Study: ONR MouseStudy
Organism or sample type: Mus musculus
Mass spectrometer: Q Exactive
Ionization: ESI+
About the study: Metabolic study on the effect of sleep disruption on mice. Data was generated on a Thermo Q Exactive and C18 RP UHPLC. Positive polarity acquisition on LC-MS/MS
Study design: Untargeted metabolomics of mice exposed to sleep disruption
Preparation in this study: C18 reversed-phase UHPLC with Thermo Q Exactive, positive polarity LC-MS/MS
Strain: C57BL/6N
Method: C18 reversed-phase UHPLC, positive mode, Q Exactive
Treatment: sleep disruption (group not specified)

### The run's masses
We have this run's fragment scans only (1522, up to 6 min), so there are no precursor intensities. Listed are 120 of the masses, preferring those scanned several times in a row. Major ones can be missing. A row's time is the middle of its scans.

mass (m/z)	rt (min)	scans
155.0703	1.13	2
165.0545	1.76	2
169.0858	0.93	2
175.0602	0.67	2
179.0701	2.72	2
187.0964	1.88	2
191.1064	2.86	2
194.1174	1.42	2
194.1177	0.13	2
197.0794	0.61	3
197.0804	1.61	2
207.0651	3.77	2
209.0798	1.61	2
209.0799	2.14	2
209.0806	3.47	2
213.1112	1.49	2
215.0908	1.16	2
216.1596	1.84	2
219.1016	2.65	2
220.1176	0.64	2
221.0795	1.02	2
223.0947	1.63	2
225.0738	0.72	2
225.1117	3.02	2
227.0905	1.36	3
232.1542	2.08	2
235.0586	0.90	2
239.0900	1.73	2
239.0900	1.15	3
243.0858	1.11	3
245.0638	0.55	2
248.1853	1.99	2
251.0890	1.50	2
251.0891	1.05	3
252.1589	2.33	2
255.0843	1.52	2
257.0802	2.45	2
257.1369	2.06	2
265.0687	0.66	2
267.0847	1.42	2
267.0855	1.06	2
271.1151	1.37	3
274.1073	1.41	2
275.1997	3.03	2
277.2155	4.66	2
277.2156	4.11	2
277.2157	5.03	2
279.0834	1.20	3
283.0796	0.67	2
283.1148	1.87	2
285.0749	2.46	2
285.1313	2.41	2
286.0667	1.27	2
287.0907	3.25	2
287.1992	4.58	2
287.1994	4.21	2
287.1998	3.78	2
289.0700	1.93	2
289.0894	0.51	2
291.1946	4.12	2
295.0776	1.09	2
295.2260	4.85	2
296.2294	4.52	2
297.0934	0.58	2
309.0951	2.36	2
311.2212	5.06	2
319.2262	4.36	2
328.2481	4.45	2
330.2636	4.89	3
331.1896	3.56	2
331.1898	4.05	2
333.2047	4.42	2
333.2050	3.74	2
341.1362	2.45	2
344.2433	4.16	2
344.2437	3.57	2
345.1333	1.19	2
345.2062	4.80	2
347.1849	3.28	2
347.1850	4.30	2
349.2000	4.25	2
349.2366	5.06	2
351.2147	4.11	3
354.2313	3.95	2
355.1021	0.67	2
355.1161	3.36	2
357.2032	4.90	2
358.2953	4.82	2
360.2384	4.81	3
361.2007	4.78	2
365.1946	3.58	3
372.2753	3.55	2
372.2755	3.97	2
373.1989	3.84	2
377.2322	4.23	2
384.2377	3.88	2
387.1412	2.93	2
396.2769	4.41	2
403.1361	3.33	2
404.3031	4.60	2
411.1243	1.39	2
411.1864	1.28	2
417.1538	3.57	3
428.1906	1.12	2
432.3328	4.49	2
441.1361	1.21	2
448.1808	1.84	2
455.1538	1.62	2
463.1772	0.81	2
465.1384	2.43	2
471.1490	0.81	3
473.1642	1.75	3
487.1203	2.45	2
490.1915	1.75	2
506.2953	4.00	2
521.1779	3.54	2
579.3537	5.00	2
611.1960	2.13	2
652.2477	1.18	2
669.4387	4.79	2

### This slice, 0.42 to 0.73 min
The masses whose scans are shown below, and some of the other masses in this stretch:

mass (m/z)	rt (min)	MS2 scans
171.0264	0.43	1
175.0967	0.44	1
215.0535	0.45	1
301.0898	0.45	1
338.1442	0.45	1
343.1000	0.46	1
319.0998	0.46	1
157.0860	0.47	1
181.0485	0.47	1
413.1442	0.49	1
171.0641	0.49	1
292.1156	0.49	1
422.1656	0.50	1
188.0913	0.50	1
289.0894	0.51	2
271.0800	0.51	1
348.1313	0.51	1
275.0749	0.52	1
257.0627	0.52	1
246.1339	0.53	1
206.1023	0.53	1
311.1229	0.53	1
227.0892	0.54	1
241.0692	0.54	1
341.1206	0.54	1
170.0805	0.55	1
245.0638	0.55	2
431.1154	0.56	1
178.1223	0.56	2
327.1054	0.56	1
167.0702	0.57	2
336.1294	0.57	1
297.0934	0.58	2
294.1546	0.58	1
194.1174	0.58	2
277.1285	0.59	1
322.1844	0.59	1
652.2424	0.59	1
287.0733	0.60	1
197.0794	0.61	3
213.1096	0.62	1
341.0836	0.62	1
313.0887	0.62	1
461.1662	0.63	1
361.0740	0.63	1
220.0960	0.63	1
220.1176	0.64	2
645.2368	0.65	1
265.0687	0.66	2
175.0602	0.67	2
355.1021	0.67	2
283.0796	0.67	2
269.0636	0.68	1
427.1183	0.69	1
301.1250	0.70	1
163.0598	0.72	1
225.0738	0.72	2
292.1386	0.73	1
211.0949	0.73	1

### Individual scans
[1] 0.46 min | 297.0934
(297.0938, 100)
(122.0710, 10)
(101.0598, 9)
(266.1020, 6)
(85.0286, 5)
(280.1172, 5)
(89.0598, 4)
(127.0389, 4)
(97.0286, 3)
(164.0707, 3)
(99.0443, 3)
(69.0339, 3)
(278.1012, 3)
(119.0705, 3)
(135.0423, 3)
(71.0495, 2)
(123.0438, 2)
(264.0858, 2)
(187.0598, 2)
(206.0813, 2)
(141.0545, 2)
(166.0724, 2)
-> Fragments with one fitting formula: 119.0705 C5H11O3+, 99.0443 C5H7O2+, 97.0286 C5H5O2+, 89.0598 C4H9O2+, 85.0286 C4H5O2+, 71.0495 C4H7O+, 69.0339 C4H5O+. Possible markers: 89.0598 (polyethylene glycol unit).

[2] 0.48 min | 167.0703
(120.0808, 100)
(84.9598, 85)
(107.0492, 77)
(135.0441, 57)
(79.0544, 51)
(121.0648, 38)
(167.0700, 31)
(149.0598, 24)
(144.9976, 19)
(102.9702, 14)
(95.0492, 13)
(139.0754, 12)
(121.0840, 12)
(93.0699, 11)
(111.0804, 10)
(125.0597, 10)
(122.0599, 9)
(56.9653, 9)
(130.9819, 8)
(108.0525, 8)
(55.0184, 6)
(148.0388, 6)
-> Mass differences fit H2O to 149.0598, CH4O to 135.0441, CH2O2 to 121.0648, C2H4O2 to 107.0492. Fragments with one fitting formula: 93.0699 C7H9+, 79.0544 C6H7+, 55.0184 C3H3O+.

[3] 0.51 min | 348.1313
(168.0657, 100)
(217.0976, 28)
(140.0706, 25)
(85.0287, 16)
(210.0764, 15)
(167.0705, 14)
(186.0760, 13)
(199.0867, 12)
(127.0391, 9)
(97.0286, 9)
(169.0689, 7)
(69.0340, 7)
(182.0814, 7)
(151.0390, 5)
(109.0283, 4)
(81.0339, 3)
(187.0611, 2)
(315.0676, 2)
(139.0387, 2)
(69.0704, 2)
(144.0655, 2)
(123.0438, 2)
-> Ion C14H22NO9+, likely [M+H]+ of C14H21NO9; structure open. Confidence 0.82.
Peak assignments:
  m/z 69.0340 C4H5O+
  m/z 85.0287 C4H5O2+
  m/z 97.0286 C5H5O2+
  m/z 127.0391 C6H7O3+
  m/z 140.0706 C7H10NO2+
  m/z 151.0390 C8H7O3+
  m/z 167.0705 C9H11O3+
  m/z 168.0657 C8H10NO3+
  m/z 182.0814 C9H12NO3+
  m/z 186.0760 C8H12NO4+
  m/z 210.0764 C10H12NO4+

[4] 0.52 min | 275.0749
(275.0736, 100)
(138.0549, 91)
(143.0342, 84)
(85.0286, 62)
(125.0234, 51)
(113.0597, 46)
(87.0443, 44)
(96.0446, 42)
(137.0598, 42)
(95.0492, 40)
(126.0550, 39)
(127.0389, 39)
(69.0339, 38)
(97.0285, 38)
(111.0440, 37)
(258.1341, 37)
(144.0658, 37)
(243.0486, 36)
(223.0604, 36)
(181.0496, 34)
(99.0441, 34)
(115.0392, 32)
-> Mass differences fit CH4O to 243.0486, C6H8O6 to 99.0441. Fragments with one fitting formula: 144.0658 C6H10NO3+, 115.0392 C5H7O3+, 96.0446 C5H6NO+, 87.0443 C4H7O2+, 85.0286 C4H5O2+, 69.0339 C4H5O+.

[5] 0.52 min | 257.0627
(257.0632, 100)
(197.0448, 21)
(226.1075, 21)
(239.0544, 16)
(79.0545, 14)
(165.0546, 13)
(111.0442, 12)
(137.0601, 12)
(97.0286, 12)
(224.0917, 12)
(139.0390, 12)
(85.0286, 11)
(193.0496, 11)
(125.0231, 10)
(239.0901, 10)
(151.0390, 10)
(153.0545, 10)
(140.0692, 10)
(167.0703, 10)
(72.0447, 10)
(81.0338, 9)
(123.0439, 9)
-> Ion formula C9H14NaO7+; adduct and structure open. This ion alone may not settle the call. Confidence 0.94.
Peak assignments:
  m/z 79.0545 C6H7+
  m/z 81.0338 C5H5O+
  m/z 85.0286 C4H5O2+
  m/z 97.0286 C5H5O2+
  m/z 111.0442 C6H7O2+
  m/z 123.0439 C7H7O2+
  m/z 125.0231 C6H5O3+
  m/z 137.0601 C8H9O2+
  m/z 139.0390 C7H7O3+
  m/z 151.0390 C8H7O3+
  m/z 153.0545 C8H9O3+
  m/z 165.0546 C9H9O3+
  m/z 197.0448 C9H9O5+
  m/z 257.0632 C9H14NaO7+ (precursor)

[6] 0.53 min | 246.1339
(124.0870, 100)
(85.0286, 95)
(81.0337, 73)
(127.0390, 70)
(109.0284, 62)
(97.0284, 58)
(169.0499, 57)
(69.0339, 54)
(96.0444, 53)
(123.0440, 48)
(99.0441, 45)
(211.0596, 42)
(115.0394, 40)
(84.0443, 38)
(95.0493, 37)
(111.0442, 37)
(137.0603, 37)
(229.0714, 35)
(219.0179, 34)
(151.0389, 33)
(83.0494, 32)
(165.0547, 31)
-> Best ion formula, uncertain: C11H20NO5+. Confidence 0.63.
Peak assignments:
  m/z 69.0339 C4H5O+
  m/z 81.0337 C5H5O+
  m/z 83.0494 C5H7O+
  m/z 85.0286 C4H5O2+
  m/z 95.0493 C6H7O+
  m/z 97.0284 C5H5O2+
  m/z 99.0441 C5H7O2+
  m/z 109.0284 C6H5O2+
  m/z 111.0442 C6H7O2+
  m/z 115.0394 C5H7O3+
  m/z 123.0440 C7H7O2+
  m/z 127.0390 C6H7O3+
  m/z 137.0603 C8H9O2+
  m/z 151.0389 C8H7O3+
  m/z 165.0547 C9H9O3+
  m/z 169.0499 C8H9O4+

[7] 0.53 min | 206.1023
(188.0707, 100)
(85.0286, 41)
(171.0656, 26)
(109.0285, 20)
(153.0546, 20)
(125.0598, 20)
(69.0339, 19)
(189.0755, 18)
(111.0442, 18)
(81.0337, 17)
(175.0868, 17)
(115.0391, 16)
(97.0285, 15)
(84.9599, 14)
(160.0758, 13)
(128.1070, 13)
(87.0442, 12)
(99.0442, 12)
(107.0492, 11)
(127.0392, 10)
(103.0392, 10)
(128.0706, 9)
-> Best ion formula, uncertain: C8H16NO5+. Confidence 0.65.
Peak assignments:
  m/z 69.0339 C4H5O+
  m/z 81.0337 C5H5O+
  m/z 85.0286 C4H5O2+
  m/z 87.0442 C4H7O2+
  m/z 97.0285 C5H5O2+
  m/z 99.0442 C5H7O2+
  m/z 103.0392 C4H7O3+
  m/z 107.0492 C7H7O+
  m/z 109.0285 C6H5O2+
  m/z 111.0442 C6H7O2+
  m/z 115.0391 C5H7O3+ (C3H9NO2 lost)
  m/z 125.0598 C7H9O2+
  m/z 127.0392 C6H7O3+
  m/z 128.0706 C6H10NO2+ (C2H6O3 lost)
  m/z 128.1070 C7H14NO+ (CH2O4 lost)
  m/z 153.0546 C8H9O3+ (2 H2O + NH3 lost)
  m/z 171.0656 C8H11O4+ (H2O + NH3 lost)

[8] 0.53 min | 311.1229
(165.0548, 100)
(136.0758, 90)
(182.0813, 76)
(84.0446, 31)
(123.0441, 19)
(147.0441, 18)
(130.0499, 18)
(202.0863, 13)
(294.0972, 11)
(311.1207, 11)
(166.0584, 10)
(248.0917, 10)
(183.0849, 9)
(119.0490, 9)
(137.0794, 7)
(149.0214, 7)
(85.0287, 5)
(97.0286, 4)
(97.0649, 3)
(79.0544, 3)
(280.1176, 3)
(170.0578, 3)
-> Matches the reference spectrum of Glutamyltyrosine. Formula C14H18N2O6, ion [M+H]+, structure NC(CCC(O)=NC(Cc1ccc(O)cc1)C(=O)O)C(=O)O.
Peak assignments:
  m/z 84.0446 C4H6NO+
  m/z 119.0490 C8H7O+
  m/z 123.0441 C7H7O2+
  m/z 130.0499 C5H8NO3+
  m/z 136.0758 C8H10NO+ tyrosine immonium
  m/z 147.0441 C9H7O2+
  m/z 165.0548 C9H9O3+
  m/z 182.0813 C9H12NO3+
  m/z 202.0863 C12H12NO2+
  m/z 248.0917 C13H14NO4+ (CH5NO2 lost)
  m/z 294.0972 C14H16NO6+ (NH3 lost)
  m/z 311.1207 C14H19N2O6+ (precursor)

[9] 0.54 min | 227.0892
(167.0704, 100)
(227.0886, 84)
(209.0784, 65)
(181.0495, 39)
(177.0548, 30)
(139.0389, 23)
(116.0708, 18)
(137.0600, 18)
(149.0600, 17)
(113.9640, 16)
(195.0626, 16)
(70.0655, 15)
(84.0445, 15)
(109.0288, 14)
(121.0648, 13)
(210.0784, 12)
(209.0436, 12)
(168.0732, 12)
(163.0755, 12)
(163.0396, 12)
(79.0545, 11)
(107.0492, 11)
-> Mass differences fit H2O to 209.0784, CH4O to 195.0626. Fragments with one fitting formula: 116.0708 C5H10NO2+, 84.0445 C4H6NO+, 70.0655 C4H8N+.

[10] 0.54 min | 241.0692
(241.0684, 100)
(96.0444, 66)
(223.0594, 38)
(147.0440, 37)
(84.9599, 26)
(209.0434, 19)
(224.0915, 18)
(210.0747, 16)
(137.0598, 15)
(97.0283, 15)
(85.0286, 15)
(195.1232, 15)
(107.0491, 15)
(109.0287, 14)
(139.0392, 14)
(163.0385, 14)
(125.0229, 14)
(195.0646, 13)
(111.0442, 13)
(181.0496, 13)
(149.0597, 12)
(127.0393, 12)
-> Best ion formula, uncertain: C9H14NaO6+. This ion alone may not settle the call.

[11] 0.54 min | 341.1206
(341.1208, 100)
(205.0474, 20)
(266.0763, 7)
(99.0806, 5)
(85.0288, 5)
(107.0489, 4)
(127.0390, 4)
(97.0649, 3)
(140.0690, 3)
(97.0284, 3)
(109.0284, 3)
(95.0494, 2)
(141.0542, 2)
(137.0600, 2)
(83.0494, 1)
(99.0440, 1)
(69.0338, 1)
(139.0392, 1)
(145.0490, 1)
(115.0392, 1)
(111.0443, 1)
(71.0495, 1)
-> Ion C14H22NaO8+, likely [M+Na]+ of C14H22O8; structure open. Confidence 0.72.
Peak assignments:
  m/z 69.0338 C4H5O+
  m/z 71.0495 C4H7O+
  m/z 83.0494 C5H7O+
  m/z 85.0288 C4H5O2+
  m/z 95.0494 C6H7O+
  m/z 97.0284 C5H5O2+
  m/z 97.0649 C6H9O+
  m/z 99.0440 C5H7O2+
  m/z 99.0806 C6H11O+
  m/z 107.0489 C7H7O+
  m/z 109.0284 C6H5O2+
  m/z 111.0443 C6H7O2+
  m/z 115.0392 C5H7O3+
  m/z 127.0390 C6H7O3+
  m/z 137.0600 C8H9O2+
  m/z 139.0392 C7H7O3+
  m/z 141.0542 C7H9O3+
  m/z 145.0490 C6H9O4+
  m/z 205.0474 C9H10NaO4+
  m/z 266.0763 C11H15NaO6+•
  m/z 341.1208 C14H22NaO8+ (precursor)

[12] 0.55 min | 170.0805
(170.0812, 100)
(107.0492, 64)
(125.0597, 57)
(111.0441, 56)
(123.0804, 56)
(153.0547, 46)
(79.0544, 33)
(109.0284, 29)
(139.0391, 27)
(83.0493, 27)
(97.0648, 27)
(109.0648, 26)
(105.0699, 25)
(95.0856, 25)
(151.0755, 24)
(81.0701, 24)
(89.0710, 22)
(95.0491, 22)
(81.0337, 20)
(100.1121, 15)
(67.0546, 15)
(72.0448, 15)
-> Ion formula C8H12NO3+; adduct and structure open. Confidence 1.00.
Peak assignments:
  m/z 67.0546 C5H7+
  m/z 79.0544 C6H7+ (C2H5NO3 lost)
  m/z 81.0337 C5H5O+ (C3H7NO2 lost)
  m/z 81.0701 C6H9+ (C2H3NO3 lost)
  m/z 83.0493 C5H7O+ (C3H5NO2 lost)
  m/z 95.0491 C6H7O+ (C2H5NO2 lost)
  m/z 95.0856 C7H11+ (CHNO3 lost)
  m/z 97.0648 C6H9O+ (C2H3NO2 lost)
  m/z 107.0492 C7H7O+ (CH5NO2 lost)
  m/z 109.0284 C6H5O2+ (C2H7NO lost)
  m/z 109.0648 C7H9O+ (CH3NO2 lost)
  m/z 111.0441 C6H7O2+ (C2H5NO lost)
  m/z 125.0597 C7H9O2+ (CH3NO lost)
  m/z 139.0391 C7H7O3+ (CH5N lost)
  m/z 153.0547 C8H9O3+ (NH3 lost)
  m/z 170.0812 C8H12NO3+ (precursor)

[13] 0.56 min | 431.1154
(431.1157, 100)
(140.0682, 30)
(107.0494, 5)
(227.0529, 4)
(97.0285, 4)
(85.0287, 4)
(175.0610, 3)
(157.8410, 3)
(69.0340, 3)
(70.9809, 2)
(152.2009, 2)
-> Fragments with one fitting formula: 107.0494 C7H7O+, 85.0287 C4H5O2+, 69.0340 C4H5O+.

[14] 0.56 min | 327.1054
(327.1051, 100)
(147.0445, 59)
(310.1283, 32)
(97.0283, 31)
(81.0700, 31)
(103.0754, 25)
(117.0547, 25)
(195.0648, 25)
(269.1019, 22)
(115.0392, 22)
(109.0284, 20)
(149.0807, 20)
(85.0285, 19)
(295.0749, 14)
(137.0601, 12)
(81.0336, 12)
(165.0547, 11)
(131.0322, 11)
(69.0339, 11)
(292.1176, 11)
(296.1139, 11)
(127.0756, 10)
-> Mass differences fit C5H8O4 to 195.0648. Fragments with one fitting formula: 127.0756 C7H11O2+, 117.0547 C5H9O3+, 115.0392 C5H7O3+, 85.0285 C4H5O2+, 81.0700 C6H9+, 81.0336 C5H5O+, 69.0339 C4H5O+.

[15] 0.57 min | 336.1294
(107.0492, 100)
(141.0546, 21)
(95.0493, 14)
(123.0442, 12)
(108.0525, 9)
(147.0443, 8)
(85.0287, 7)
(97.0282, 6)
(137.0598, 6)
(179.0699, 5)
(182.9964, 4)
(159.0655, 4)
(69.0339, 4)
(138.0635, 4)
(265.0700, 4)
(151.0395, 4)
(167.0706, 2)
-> Best ion formula, uncertain: C13H22NO9+. A better scan would help confirm this. Confidence 0.85.
Peak assignments:
  m/z 85.0287 C4H5O2+
  m/z 95.0493 C6H7O+
  m/z 97.0282 C5H5O2+
  m/z 107.0492 C7H7O+
  m/z 123.0442 C7H7O2+
  m/z 137.0598 C8H9O2+
  m/z 141.0546 C7H9O3+
  m/z 147.0443 C9H7O2+
  m/z 159.0655 C7H11O4+
  m/z 179.0699 C10H11O3+

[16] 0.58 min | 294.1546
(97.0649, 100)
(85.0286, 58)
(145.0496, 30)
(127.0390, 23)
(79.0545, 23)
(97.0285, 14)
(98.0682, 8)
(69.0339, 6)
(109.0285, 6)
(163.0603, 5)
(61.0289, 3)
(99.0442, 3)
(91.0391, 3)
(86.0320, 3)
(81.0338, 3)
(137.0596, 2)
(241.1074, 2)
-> Ion C12H24NO7+, likely [M+NH4]+ of C12H20O7; structure open. Confidence 0.98.
Ranked candidates for C12H20O7 [M+NH4]+:
  O=C1CCC(OC2OC(CO)C(O)C(O)C2O)CC1: 0.07
  OCC1OC(OC2CC=CCC2O)C(O)C(O)C1O (in silico): 0.06
  other: 0.87
Peak assignments:
  m/z 69.0339 C4H5O+
  m/z 79.0545 C6H7+
  m/z 85.0286 C4H5O2+
  m/z 97.0285 C5H5O2+
  m/z 97.0649 C6H9O+
  m/z 109.0285 C6H5O2+
  m/z 127.0390 C6H7O3+
  m/z 145.0496 C6H9O4+
  m/z 163.0603 C6H11O5+

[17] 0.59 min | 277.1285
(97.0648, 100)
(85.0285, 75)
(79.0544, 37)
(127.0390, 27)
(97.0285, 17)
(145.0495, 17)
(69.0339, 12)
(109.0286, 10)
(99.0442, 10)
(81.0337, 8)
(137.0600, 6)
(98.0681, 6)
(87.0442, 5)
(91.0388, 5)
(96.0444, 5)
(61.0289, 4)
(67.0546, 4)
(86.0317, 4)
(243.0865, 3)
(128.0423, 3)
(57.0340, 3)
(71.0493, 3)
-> Appears at about the same time as scan 16, and together they fit one molecule, C12H20O7, as [M+NH4]+ there and [M+H]+ here. So this ion is probably C12H21O7+.
Peak assignments:
  m/z 61.0289 C2H5O2+
  m/z 69.0339 C4H5O+
  m/z 79.0544 C6H7+
  m/z 81.0337 C5H5O+
  m/z 85.0285 C4H5O2+
  m/z 87.0442 C4H7O2+
  m/z 91.0388 C3H7O3+
  m/z 97.0285 C5H5O2+
  m/z 97.0648 C6H9O+
  m/z 99.0442 C5H7O2+
  m/z 109.0286 C6H5O2+
  m/z 127.0390 C6H7O3+
  m/z 137.0600 C8H9O2+
  m/z 145.0495 C6H9O4+

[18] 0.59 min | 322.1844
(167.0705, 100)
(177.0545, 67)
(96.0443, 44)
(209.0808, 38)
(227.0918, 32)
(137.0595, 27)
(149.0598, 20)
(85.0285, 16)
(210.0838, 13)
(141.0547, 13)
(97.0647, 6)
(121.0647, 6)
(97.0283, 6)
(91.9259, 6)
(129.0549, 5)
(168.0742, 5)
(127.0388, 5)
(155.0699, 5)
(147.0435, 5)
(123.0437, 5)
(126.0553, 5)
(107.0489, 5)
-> Best ion formula, uncertain: C14H28NO7+. Confidence 0.65.
Peak assignments:
  m/z 85.0285 C4H5O2+
  m/z 97.0283 C5H5O2+
  m/z 97.0647 C6H9O+
  m/z 107.0489 C7H7O+
  m/z 121.0647 C8H9O+
  m/z 123.0437 C7H7O2+
  m/z 127.0388 C6H7O3+
  m/z 129.0549 C6H9O3+
  m/z 137.0595 C8H9O2+
  m/z 141.0547 C7H9O3+
  m/z 147.0435 C9H7O2+
  m/z 149.0598 C9H9O2+
  m/z 155.0699 C8H11O3+
  m/z 167.0705 C9H11O3+
  m/z 177.0545 C10H9O3+
  m/z 209.0808 C11H13O4+
  m/z 227.0918 C11H15O5+

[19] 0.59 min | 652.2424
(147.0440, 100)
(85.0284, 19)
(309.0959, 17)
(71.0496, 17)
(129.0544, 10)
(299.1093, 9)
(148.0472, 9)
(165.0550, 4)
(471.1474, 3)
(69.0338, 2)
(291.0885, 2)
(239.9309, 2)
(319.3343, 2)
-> Ion C27H42NO17+, likely [M+NH4]+ of C27H38O17; structure open. Confidence 0.77.
Peak assignments:
  m/z 71.0496 C4H7O+
  m/z 85.0284 C4H5O2+
  m/z 129.0544 C6H9O3+
  m/z 147.0440 C9H7O2+
  m/z 309.0959 C15H17O7+

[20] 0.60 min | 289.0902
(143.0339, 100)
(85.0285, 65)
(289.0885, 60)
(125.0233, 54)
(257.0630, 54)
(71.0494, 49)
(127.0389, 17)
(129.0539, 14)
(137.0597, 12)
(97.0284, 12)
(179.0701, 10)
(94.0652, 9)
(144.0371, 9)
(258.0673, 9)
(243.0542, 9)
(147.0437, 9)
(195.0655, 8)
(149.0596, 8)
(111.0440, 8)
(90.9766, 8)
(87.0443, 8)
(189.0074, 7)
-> Mass differences fit C6H10O4 to 143.0339, C6H10O5 to 127.0389. Formula candidates: C12H17O8+ 0.70. The first would be C12H16O8 as [M+H]+. Assuming C12H17O8+: assigned product ions: 195.0655 C10H11O4+, 179.0701 C10H11O3+, 149.0596 C9H9O2+, 147.0437 C9H7O2+, 143.0339 C6H7O4+, 137.0597 C8H9O2+, 129.0539 C6H9O3+, 127.0389 C6H7O3+, 125.0233 C6H5O3+, 111.0440 C6H7O2+, 97.0284 C5H5O2+, 87.0443 C4H7O2+, 85.0285 C4H5O2+, 71.0494 C4H7O+.

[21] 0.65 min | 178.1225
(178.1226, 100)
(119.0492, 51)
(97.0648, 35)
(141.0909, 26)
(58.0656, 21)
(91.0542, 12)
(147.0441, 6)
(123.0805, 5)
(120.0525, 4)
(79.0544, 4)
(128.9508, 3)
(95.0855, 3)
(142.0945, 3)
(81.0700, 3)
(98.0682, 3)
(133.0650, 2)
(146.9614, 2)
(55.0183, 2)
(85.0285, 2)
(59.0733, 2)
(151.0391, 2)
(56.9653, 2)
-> [M]+ of C11H16NO; best candidate, uncertain: trimethyl(phenacyl)azanium, C[N+](C)(C)CC(=O)c1ccccc1. Confidence 0.68.
Ranked candidates for C11H16NO [M]+:
  trimethyl(phenacyl)azanium, C[N+](C)(C)CC(=O)c1ccccc1: 0.68
  other: 0.32
Peak assignments:
  m/z 58.0656 C3H8N+
  m/z 79.0544 C6H7+ (C5H9NO lost)
  m/z 81.0700 C6H9+ (C5H7NO lost)
  m/z 91.0542 C7H7+ (C4H9NO lost)
  m/z 95.0855 C7H11+ (C4H5NO lost)
  m/z 97.0648 C6H9O+ (C5H7N lost)
  m/z 119.0492 C8H7O+ (C3H9N lost)
  m/z 123.0805 C8H11O+ (C3H5N lost)
  m/z 133.0650 C9H9O+ (C2H7N lost)
  m/z 178.1226 C11H16NO+ (precursor)

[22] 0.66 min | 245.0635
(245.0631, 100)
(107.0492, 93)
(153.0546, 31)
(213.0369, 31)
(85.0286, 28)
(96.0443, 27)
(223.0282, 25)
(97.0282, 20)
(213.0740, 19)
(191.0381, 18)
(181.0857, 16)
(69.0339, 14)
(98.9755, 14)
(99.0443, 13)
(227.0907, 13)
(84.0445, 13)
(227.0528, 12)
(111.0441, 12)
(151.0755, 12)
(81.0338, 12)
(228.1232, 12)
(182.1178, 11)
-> Mass differences fit H2O to 227.0528, CH4O to 213.0369. Fragments with one fitting formula: 99.0443 C5H7O2+, 85.0286 C4H5O2+, 84.0445 C4H6NO+, 81.0338 C5H5O+, 69.0339 C4H5O+.

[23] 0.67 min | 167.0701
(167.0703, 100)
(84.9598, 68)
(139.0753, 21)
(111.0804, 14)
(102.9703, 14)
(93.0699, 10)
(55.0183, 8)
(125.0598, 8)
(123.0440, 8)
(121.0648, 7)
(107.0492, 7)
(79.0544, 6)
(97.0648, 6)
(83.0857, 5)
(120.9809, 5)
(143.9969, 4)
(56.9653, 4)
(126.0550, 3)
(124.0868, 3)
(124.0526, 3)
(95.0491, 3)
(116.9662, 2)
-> Ion formula C9H11O3+; adduct and structure open. Confidence 0.99.
Peak assignments:
  m/z 55.0183 C3H3O+
  m/z 79.0544 C6H7+ (C3H4O3 lost)
  m/z 83.0857 C6H11+ (C3O3 lost)
  m/z 93.0699 C7H9+ (C2H2O3 lost)
  m/z 97.0648 C6H9O+ (C3H2O2 lost)
  m/z 107.0492 C7H7O+ (C2H4O2 lost)
  m/z 111.0804 C7H11O+ (C2O2 lost)
  m/z 121.0648 C8H9O+ (CH2O2 lost)
  m/z 123.0440 C7H7O2+ (C2H4O lost)
  m/z 125.0598 C7H9O2+ (C2H2O lost)
  m/z 139.0753 C8H11O2+ (CO lost)
  m/z 167.0703 C9H11O3+ (precursor)

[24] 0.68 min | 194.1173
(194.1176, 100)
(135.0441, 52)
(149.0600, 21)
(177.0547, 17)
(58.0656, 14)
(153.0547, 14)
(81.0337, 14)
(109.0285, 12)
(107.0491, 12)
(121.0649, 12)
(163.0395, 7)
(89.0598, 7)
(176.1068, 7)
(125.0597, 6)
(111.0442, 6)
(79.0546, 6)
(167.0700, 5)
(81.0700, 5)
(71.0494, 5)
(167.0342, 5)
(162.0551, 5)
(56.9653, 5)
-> Ion formula C11H16NO2+; adduct and structure open. Confidence 1.00.
Ranked candidates for C11H15NO2 [M+H]+:
  3,4-Methylenedioxy-N-methylamphetamine (MDMA), CNC(C)Cc1ccc2c(c1)OCO2: 0.14
  other: 0.86
Peak assignments:
  m/z 58.0656 C3H8N+
  m/z 71.0494 C4H7O+
  m/z 79.0546 C6H7+
  m/z 81.0337 C5H5O+
  m/z 81.0700 C6H9+
  m/z 107.0491 C7H7O+ (C4H9NO lost)
  m/z 109.0285 C6H5O2+ (C5H11N lost)
  m/z 111.0442 C6H7O2+ (C5H9N lost)
  m/z 121.0649 C8H9O+ (C3H7NO lost)
  m/z 125.0597 C7H9O2+ (C4H7N lost)
  m/z 135.0441 C8H7O2+ (C3H9N lost)
  m/z 149.0600 C9H9O2+ (C2H7N lost)
  m/z 176.1068 C11H14NO+ (H2O lost)
  m/z 194.1176 C11H16NO2+ (precursor)

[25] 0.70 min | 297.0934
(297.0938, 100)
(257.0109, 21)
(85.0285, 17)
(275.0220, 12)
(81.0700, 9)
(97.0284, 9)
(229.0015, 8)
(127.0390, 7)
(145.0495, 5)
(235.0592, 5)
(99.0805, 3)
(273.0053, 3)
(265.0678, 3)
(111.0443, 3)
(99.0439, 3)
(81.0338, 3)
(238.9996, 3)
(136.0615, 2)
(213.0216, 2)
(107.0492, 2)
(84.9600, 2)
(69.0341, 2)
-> Best ion formula, uncertain: C12H18NaO7+. This ion alone may not settle the call. Confidence 0.78.
Peak assignments:
  m/z 69.0341 C4H5O+
  m/z 81.0338 C5H5O+
  m/z 81.0700 C6H9+
  m/z 85.0285 C4H5O2+
  m/z 97.0284 C5H5O2+
  m/z 99.0439 C5H7O2+
  m/z 99.0805 C6H11O+
  m/z 107.0492 C7H7O+
  m/z 111.0443 C6H7O2+
  m/z 127.0390 C6H7O3+
  m/z 145.0495 C6H9O4+
  m/z 265.0678 C11H14NaO6+ (CH4O lost)
  m/z 297.0938 C12H18NaO7+ (precursor)

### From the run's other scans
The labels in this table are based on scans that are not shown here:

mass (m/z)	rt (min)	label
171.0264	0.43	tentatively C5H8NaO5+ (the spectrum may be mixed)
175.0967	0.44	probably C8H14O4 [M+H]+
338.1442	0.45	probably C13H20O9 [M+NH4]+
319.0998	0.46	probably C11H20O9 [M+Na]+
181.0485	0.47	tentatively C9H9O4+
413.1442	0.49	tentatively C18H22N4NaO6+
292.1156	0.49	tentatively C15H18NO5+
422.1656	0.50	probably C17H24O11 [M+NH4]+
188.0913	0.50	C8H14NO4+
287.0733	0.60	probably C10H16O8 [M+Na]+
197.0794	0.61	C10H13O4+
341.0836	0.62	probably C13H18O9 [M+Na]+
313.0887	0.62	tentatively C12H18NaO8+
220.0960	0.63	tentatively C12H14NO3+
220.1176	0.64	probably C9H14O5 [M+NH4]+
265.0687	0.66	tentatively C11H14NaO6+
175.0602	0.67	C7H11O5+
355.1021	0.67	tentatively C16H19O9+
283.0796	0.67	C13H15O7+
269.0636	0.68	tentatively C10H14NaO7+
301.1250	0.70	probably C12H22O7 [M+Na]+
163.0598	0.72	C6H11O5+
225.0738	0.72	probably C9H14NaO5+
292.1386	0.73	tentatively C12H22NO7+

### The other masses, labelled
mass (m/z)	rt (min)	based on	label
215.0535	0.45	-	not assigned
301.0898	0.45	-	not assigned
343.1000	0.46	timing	probably [M+Na]+ of the molecule that gives 338.1442 (C13H20O9)
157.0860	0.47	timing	probably [M+H-H2O]+ of the molecule that gives 175.0967 (C8H14O4)
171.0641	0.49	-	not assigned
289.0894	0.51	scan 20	not assigned
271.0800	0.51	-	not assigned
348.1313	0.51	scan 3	probably C14H21NO9 [M+H]+
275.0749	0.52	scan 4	not assigned
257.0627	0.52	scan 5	probably C9H14NaO7+
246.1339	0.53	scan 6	tentatively C11H20NO5+
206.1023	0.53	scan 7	tentatively C8H16NO5+
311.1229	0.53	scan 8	putatively Glutamyltyrosine, C14H18N2O6 [M+H]+
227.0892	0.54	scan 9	not assigned
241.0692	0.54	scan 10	tentatively C9H14NaO6+
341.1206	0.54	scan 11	probably C14H22O8 [M+Na]+
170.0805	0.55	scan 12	C8H12NO3+
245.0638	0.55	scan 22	not assigned
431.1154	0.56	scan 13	not assigned
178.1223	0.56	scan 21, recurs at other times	tentatively trimethyl(phenacyl)azanium, C11H16NO [M]+ (perhaps background, or a peak's tail)
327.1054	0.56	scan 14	not assigned
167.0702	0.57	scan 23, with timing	probably [M+H-2H2O]+ of the molecule that gives 220.1176 (C9H14O5)
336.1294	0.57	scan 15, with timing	probably [M+NH4]+ of the molecule that gives 341.0836 (C13H18O9)
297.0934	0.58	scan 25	tentatively C12H18NaO7+
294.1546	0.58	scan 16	probably C12H20O7 [M+NH4]+
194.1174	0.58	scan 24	C11H16NO2+
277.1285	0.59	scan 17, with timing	probably [M+H]+ of the molecule that gives 294.1546 (C12H20O7)
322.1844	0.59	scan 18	tentatively C14H28NO7+
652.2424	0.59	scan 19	probably C27H38O17 [M+NH4]+
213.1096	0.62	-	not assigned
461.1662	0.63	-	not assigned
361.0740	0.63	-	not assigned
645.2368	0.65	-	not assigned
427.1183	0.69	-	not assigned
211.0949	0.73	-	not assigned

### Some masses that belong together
- At 0.44 min, 2 masses probably come from one molecule, C8H14O4: 175.0967 [M+H]+ and 157.0860 [M+H-H2O]+.
- At 0.45 min, 2 masses probably come from one molecule, C13H20O9: 338.1442 [M+NH4]+ and 343.1000 [M+Na]+.
- At 0.58 min, 2 masses probably come from one molecule, C12H20O7: 294.1546 [M+NH4]+ and 277.1285 [M+H]+.
- At 0.62 min, 2 masses probably come from one molecule, C13H18O9: 341.0836 [M+Na]+ and 336.1294 [M+NH4]+.
- At 0.64 min, 2 masses probably come from one molecule, C9H14O5: 220.1176 [M+NH4]+ and 167.0702 [M+H-2H2O]+.